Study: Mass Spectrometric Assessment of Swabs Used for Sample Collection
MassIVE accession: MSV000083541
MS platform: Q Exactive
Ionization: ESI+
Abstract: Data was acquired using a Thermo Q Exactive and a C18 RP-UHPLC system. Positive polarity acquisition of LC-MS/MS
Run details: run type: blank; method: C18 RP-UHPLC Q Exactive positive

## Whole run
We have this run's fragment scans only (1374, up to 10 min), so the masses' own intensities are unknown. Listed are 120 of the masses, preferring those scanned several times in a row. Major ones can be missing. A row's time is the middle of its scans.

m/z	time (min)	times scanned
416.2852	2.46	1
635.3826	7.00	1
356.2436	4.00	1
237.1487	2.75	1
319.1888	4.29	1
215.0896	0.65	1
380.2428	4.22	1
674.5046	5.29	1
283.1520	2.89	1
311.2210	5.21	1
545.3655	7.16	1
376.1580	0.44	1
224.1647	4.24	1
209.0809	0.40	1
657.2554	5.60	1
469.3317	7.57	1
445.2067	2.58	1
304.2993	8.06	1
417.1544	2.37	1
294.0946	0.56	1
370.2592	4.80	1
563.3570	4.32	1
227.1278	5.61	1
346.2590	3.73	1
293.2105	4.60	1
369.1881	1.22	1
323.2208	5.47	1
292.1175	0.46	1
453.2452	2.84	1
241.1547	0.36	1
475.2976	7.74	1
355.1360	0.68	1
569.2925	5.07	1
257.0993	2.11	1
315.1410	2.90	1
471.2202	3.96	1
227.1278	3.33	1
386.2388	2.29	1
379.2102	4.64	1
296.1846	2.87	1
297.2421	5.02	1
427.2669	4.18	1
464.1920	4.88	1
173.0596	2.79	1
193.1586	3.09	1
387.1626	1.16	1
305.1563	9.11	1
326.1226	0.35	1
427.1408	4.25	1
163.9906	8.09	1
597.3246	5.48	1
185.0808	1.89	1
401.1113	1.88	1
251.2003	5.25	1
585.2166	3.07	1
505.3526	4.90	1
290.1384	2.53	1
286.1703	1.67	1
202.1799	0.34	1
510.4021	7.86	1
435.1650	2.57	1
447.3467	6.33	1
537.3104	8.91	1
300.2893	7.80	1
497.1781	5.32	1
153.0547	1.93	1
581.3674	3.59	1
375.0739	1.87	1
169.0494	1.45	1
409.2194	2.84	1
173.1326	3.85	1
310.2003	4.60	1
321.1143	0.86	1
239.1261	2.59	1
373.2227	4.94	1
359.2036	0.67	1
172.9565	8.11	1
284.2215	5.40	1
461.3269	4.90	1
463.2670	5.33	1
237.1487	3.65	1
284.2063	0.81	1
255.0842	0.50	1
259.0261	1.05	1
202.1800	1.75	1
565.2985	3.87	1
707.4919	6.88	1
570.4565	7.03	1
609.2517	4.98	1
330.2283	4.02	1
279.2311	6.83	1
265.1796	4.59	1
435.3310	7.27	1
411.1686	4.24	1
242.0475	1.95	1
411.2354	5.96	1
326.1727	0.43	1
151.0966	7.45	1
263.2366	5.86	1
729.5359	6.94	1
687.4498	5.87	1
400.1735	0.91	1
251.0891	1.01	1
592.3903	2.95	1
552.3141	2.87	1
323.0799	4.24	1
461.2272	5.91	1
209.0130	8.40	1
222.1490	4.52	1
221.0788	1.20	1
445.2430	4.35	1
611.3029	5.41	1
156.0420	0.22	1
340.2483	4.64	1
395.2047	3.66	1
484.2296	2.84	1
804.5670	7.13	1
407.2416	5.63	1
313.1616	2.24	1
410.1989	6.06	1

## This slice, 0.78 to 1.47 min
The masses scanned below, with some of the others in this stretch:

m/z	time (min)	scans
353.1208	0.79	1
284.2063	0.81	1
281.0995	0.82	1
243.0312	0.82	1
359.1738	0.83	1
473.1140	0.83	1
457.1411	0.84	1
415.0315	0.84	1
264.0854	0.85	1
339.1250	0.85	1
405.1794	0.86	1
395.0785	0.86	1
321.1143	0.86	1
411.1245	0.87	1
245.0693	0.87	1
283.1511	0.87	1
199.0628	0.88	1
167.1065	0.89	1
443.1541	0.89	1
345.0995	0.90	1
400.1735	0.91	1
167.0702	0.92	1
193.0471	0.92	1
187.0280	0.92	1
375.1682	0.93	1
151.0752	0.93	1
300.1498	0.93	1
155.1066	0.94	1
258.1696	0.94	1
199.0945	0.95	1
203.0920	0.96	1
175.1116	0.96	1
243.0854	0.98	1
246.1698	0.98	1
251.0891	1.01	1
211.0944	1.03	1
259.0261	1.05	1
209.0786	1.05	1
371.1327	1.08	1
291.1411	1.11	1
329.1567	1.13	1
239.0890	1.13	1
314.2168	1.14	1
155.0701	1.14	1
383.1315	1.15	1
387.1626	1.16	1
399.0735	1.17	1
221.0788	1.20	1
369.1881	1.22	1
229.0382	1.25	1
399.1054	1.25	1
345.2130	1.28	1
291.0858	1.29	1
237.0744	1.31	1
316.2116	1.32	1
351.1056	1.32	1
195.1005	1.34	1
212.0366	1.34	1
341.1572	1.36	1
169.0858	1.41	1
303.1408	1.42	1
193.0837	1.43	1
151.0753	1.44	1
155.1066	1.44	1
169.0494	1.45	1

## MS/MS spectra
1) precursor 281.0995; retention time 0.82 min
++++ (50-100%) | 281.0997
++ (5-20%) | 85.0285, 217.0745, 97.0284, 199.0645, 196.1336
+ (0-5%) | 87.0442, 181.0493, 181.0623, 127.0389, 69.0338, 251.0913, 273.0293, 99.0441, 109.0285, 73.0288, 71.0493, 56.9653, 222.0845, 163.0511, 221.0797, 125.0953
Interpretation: Mass differences fit C2H4O2 to 221.0797. Fragments with one fitting formula: 127.0389 C6H7O3+, 109.0285 C6H5O2+, 99.0441 C5H7O2+, 97.0284 C5H5O2+, 87.0442 C4H7O2+, 85.0285 C4H5O2+, 73.0288 C3H5O2+, 71.0493 C4H7O+, 69.0338 C4H5O+.

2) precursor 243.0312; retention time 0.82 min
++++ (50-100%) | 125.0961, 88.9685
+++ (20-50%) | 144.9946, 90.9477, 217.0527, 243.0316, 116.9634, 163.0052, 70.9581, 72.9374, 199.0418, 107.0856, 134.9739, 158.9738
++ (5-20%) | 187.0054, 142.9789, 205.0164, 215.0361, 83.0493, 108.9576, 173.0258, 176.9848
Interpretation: Reads as iron adduct ion (FeC9H15O4+).

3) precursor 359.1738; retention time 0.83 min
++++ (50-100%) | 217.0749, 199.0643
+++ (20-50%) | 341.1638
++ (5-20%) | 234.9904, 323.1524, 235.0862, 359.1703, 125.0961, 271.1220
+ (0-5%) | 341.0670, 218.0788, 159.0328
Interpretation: Mass differences fit H2O to 341.1638, 2 H2O to 323.1524. Ranked ion formulas (unconfirmed): C14H33O6P2+ 0.53. Top candidate: [M+H]+ of C14H32O6P2. Under C14H33O6P2+: assigned product ions: 341.1638 C14H31O5P2+, 323.1524 C14H29O4P2+, 271.1220 C10H25O4P2+, 235.0862 C6H21O5P2+, 217.0749 C6H19O4P2+, 199.0643 C6H17O3P2+, 125.0961 C8H13O+.

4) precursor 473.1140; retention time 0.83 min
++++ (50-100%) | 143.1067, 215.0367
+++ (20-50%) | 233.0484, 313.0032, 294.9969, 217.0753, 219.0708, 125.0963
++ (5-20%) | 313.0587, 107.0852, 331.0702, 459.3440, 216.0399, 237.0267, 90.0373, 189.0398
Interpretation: Fragments with one fitting formula: 143.1067 C8H15O2+, 125.0963 C8H13O+, 107.0852 C8H11+.

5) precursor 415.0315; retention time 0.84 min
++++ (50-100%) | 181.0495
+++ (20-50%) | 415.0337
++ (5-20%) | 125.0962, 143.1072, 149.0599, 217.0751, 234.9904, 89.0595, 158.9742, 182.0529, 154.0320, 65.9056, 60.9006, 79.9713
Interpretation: Fragments with one fitting formula: 143.1072 C8H15O2+, 125.0962 C8H13O+, 89.0595 C4H9O2+.

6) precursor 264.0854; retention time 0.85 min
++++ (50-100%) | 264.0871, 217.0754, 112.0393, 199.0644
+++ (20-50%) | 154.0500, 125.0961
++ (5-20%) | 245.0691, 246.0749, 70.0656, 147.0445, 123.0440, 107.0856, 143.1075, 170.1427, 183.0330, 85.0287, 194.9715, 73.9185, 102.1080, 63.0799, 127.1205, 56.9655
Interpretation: Tentative composition C13H14NO5+. A better scan would help confirm this.

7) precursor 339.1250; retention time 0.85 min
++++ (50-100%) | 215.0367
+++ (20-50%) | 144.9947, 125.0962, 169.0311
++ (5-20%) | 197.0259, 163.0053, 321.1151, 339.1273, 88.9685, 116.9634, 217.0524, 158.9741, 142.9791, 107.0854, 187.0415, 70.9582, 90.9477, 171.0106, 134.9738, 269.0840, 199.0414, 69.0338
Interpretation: Reads as iron adduct ion (FeC16H27O4+).

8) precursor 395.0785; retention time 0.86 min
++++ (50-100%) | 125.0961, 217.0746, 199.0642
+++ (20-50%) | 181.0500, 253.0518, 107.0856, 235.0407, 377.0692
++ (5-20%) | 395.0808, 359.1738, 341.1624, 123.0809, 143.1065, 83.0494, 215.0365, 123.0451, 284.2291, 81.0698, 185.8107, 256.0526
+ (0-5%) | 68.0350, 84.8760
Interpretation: Mass differences fit H2O to 377.0692. Fragments with one fitting formula: 143.1065 C8H15O2+, 125.0961 C8H13O+, 123.0809 C8H11O+, 107.0856 C8H11+, 83.0494 C5H7O+, 81.0698 C6H9+. Ranked ion formulas (unconfirmed): C12H20N4O7PS+ 0.10.

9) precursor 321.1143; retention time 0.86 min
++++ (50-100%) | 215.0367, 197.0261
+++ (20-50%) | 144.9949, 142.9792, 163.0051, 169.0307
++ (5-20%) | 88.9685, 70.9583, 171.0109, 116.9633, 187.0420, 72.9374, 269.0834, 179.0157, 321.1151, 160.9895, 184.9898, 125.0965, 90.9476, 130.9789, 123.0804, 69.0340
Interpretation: Reads as iron adduct ion (FeC16H25O3+).

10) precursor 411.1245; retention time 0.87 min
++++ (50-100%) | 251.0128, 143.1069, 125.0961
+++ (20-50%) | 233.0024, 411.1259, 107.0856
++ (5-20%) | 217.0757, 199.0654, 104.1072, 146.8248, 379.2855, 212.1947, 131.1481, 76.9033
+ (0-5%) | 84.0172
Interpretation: Tentative composition C17H24NaO10+. A better scan would help confirm this.
Assigned peaks:
- 411.1259 precursor
- 143.1069 C8H15O2+
- 125.0961 C8H13O+
- 107.0856 C8H11+
Structure candidates for C17H24O10 [M+Na]+, most likely first:
- COc1cc(OC)c(CCC(=O)O)c(OC2OC(CO)C(O)C(O)C2O)c1, p=0.04
- Verbenalin, COC(=O)C1=COC(OC2OC(CO)C(O)C(O)C2O)C2C(C)CC(=O)C12, p=0.03
- Geniposide, COC(=O)C1=COC(OC2OC(CO)C(O)C(O)C2O)C2C(CO)=CCC12, p=0.03
- something else, p=0.90

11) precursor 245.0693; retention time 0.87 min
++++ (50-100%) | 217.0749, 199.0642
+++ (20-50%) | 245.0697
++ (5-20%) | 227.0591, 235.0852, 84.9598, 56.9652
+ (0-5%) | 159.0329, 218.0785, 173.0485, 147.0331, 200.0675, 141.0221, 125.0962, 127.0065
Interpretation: Reads as metal adduct ion.

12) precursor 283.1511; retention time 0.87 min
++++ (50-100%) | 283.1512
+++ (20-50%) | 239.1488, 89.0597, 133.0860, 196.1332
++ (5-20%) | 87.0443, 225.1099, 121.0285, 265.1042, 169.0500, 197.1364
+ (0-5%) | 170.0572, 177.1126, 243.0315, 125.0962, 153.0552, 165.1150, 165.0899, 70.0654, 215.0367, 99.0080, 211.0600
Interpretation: Tentative composition C13H24NaO5+. The call may need more than this one scan.
Assigned peaks:
- 283.1512 precursor
- 225.1099 C10H18NaO4+
- 177.1126 C8H17O4+
- 153.0552 C8H9O3+
- 133.0860 C6H13O3+
- 125.0962 C8H13O+
- 121.0285 C7H5O2+
- 99.0080 C4H3O3+
- 89.0597 C4H9O2+
- 87.0443 C4H7O2+

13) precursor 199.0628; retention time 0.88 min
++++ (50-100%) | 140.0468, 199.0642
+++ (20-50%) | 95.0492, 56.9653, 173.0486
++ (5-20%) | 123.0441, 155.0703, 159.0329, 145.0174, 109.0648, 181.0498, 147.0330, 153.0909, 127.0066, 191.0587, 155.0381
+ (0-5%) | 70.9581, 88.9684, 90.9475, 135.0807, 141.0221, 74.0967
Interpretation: Fragments with one fitting formula: 109.0648 C7H9O+, 95.0492 C6H7O+.

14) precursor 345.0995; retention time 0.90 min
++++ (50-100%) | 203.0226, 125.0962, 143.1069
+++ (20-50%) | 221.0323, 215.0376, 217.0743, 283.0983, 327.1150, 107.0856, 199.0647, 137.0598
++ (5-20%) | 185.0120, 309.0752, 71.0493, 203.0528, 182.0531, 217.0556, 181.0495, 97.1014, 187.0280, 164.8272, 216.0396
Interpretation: Fragments with one fitting formula: 143.1069 C8H15O2+, 125.0962 C8H13O+, 107.0856 C8H11+, 97.1014 C7H13+, 71.0493 C4H7O+.

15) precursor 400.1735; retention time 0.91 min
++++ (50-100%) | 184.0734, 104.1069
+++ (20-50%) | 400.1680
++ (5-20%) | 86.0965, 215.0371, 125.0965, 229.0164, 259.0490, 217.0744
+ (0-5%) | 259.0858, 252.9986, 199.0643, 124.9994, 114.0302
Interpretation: Tentatively the lipid LPC 7:1;O2 (C15H30NO9P, [M+H]+).
Assigned peaks:
- 184.0734 C5H15NO4P+
- 125.0965 C8H13O+
- 124.9994 C2H6O4P+
- 104.1069 C5H14NO+
- 86.0965 C5H12N+

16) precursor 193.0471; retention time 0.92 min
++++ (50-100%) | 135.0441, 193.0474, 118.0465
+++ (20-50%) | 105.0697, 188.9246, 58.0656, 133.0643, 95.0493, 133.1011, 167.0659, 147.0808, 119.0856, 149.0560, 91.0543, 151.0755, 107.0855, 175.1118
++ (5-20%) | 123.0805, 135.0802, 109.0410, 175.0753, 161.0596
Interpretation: Tentative composition C8H10NaO4+. Much of the strong signal is not assigned to this ion.

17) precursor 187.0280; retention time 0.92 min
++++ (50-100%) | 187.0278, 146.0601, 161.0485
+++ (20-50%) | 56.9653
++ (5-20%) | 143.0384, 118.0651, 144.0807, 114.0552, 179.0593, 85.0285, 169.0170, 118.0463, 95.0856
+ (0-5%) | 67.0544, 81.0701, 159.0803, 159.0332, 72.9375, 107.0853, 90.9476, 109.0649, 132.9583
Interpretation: Reads as calcium adduct ion (CaC7H10NONa+).

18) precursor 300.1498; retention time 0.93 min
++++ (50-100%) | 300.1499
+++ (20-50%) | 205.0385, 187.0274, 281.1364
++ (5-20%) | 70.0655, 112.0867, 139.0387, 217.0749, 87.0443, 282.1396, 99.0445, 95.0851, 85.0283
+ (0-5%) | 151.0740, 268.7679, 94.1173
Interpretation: Fragments with one fitting formula: 112.0867 C5H10N3+, 99.0445 C5H7O2+, 95.0851 C7H11+, 87.0443 C4H7O2+, 85.0283 C4H5O2+, 70.0655 C4H8N+.

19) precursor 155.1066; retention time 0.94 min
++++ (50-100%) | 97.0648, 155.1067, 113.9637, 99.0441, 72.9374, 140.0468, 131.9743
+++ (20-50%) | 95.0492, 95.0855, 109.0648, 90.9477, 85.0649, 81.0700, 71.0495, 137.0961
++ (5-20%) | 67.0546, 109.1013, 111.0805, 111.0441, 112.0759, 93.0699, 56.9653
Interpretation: Ion C9H15O2+, likely [M+H]+ of C9H14O2; structure open.
Assigned peaks:
- 155.1067 precursor
- 137.0961 C9H13O+
- 111.0805 C7H11O+
- 111.0441 C6H7O2+
- 109.1013 C8H13+
- 109.0648 C7H9O+
- 99.0441 C5H7O2+
- 97.0648 C6H9O+
- 95.0855 C7H11+
- 95.0492 C6H7O+
- 93.0699 C7H9+
- 85.0649 C5H9O+
- 81.0700 C6H9+
- 71.0495 C4H7O+
- 67.0546 C5H7+

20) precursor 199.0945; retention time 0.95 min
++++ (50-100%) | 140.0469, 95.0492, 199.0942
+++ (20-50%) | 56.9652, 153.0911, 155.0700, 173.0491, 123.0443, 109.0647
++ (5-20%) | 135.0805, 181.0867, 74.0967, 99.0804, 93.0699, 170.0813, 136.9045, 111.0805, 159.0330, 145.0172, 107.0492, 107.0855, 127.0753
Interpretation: Tentative composition C8H16NaO4+. This ion alone may not settle the call.

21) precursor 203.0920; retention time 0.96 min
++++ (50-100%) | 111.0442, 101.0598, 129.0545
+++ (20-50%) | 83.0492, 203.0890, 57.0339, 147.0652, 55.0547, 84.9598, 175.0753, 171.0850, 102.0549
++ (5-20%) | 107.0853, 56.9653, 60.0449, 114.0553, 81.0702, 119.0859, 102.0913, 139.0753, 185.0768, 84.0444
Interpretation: Composition C9H15O5+; not identified further. A better scan would help confirm this.
Assigned peaks:
- 147.0652 C6H11O4+
- 139.0753 C8H11O2+
- 129.0545 C6H9O3+
- 111.0442 C6H7O2+
- 107.0853 C8H11+
- 101.0598 C5H9O2+
- 83.0492 C5H7O+
- 81.0702 C6H9+
- 57.0339 C3H5O+
- 55.0547 C4H7+
Structure candidates for C9H16O6 [M+H-H2O]+, most likely first:
- 6-(2,3-dihydroxypropoxy)-6-oxohexanoic acid, O=C(O)CCCCC(=O)OCC(O)CO, p=0.08
- O=C(O)CCCCC(=O)OCCC(O)O (in silico), p=0.03
- something else, p=0.89

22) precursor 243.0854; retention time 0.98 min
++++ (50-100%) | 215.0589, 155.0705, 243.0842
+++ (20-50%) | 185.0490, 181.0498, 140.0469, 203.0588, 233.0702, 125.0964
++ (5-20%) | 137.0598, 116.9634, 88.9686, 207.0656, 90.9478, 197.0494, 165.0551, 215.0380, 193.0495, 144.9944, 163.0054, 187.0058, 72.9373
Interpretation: Mass differences fit 2 H2O to 207.0656. Fragments with one fitting formula: 155.0705 C8H11O3+, 125.0964 C8H13O+.

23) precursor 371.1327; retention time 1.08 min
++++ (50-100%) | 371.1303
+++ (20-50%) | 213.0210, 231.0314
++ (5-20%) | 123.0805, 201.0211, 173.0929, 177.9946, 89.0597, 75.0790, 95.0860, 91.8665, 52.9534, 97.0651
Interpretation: Fragments with one fitting formula: 123.0805 C8H11O+, 97.0651 C6H9O+, 95.0860 C7H11+, 89.0597 C4H9O2+.

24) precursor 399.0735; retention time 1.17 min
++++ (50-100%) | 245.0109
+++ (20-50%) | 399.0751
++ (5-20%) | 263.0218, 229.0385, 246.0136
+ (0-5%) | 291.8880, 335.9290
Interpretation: Ranked ion formulas (unconfirmed): C17H19O9S+ 0.74. Top candidate: [M+H]+ of C17H18O9S. Under C17H19O9S+: peaks explained: 263.0218 C9H11O7S+, 245.0109 C9H9O6S+, 229.0385 C6H13O7S+.

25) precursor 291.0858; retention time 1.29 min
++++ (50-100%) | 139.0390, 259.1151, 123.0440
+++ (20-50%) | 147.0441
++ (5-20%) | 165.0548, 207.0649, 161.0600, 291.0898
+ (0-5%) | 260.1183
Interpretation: Level 2: epicatechin | C15H14O6 | [M+H]+ | Oc1cc(O)c2c(c1)OC(c1ccc(O)c(O)c1)C(O)C2 Alternative with the same formula: 3`,4,4`,5,7-Pentahydroxyflavan (Oc1cc(O)c2c(c1)OC(c1ccc(O)c(O)c1)CC2O).
Assigned peaks:
- 291.0898 precursor
- 207.0649 C11H11O4+
- 165.0548 C9H9O3+
- 161.0600 C10H9O2+
- 147.0441 C9H7O2+
- 139.0390 C7H7O3+
- 123.0440 C7H7O2+

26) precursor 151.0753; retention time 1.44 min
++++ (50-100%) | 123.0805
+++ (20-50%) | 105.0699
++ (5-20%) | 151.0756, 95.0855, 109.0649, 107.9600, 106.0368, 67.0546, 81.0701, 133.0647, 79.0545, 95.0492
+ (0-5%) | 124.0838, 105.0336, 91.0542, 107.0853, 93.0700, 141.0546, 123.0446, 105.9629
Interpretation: Composition C9H11O2+; not identified further.
Assigned peaks:
- 151.0756 precursor
- 133.0647 C9H9O+
- 123.0805 C8H11O+
- 109.0649 C7H9O+
- 105.0699 C8H9+
- 95.0855 C7H11+
- 95.0492 C6H7O+
- 81.0701 C6H9+
- 79.0545 C6H7+
- 67.0546 C5H7+

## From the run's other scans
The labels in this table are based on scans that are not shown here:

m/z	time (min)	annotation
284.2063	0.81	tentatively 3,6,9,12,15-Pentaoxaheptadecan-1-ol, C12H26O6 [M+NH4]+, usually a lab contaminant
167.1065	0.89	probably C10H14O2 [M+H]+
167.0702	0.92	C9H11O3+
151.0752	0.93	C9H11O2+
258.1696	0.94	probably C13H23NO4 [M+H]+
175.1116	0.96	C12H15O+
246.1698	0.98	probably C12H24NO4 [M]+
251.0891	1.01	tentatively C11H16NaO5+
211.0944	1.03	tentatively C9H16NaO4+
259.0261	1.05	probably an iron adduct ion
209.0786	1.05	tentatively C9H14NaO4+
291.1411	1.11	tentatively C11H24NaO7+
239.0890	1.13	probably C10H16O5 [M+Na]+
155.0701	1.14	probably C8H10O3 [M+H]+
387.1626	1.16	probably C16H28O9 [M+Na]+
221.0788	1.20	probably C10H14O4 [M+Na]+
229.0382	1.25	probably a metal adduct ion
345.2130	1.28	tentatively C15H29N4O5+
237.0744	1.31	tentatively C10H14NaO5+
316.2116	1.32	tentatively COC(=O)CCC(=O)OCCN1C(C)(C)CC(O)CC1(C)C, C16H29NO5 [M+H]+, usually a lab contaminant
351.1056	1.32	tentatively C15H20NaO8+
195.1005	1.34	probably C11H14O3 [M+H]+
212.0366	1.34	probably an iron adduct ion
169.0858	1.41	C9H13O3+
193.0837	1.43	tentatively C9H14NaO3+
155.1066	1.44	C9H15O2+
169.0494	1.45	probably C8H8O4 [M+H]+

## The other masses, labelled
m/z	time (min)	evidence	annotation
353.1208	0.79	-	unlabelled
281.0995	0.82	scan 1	unlabelled
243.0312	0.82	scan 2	probably an iron adduct ion
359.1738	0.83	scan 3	unlabelled
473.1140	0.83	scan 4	unlabelled
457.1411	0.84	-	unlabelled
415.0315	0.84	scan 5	unlabelled
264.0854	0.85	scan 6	tentatively C13H14NO5+
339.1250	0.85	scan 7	probably an iron adduct ion
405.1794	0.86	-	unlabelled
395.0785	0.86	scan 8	unlabelled
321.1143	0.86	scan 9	probably an iron adduct ion
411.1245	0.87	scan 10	tentatively C17H24NaO10+
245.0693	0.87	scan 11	probably a metal adduct ion
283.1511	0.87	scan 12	tentatively C13H24NaO5+
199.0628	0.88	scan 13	unlabelled
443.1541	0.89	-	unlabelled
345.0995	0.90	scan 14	unlabelled
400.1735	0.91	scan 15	tentatively LPC 7:1;O2, C15H30NO9P [M+H]+
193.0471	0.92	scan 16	tentatively C8H10NaO4+ (the spectrum may be mixed)
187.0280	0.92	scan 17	probably a calcium adduct ion
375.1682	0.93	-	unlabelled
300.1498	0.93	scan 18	unlabelled
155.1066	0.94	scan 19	probably C9H14O2 [M+H]+
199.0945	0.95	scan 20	tentatively C8H16NaO4+
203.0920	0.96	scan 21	probably C9H15O5+
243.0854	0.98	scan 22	unlabelled
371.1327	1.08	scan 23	unlabelled
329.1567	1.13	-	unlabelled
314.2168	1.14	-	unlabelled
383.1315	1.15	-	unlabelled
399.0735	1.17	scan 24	unlabelled
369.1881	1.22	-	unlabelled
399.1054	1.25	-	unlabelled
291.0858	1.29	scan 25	putatively epicatechin or an isomer, C15H14O6 [M+H]+
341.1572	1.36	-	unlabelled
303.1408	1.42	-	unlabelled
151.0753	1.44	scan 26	C9H11O2+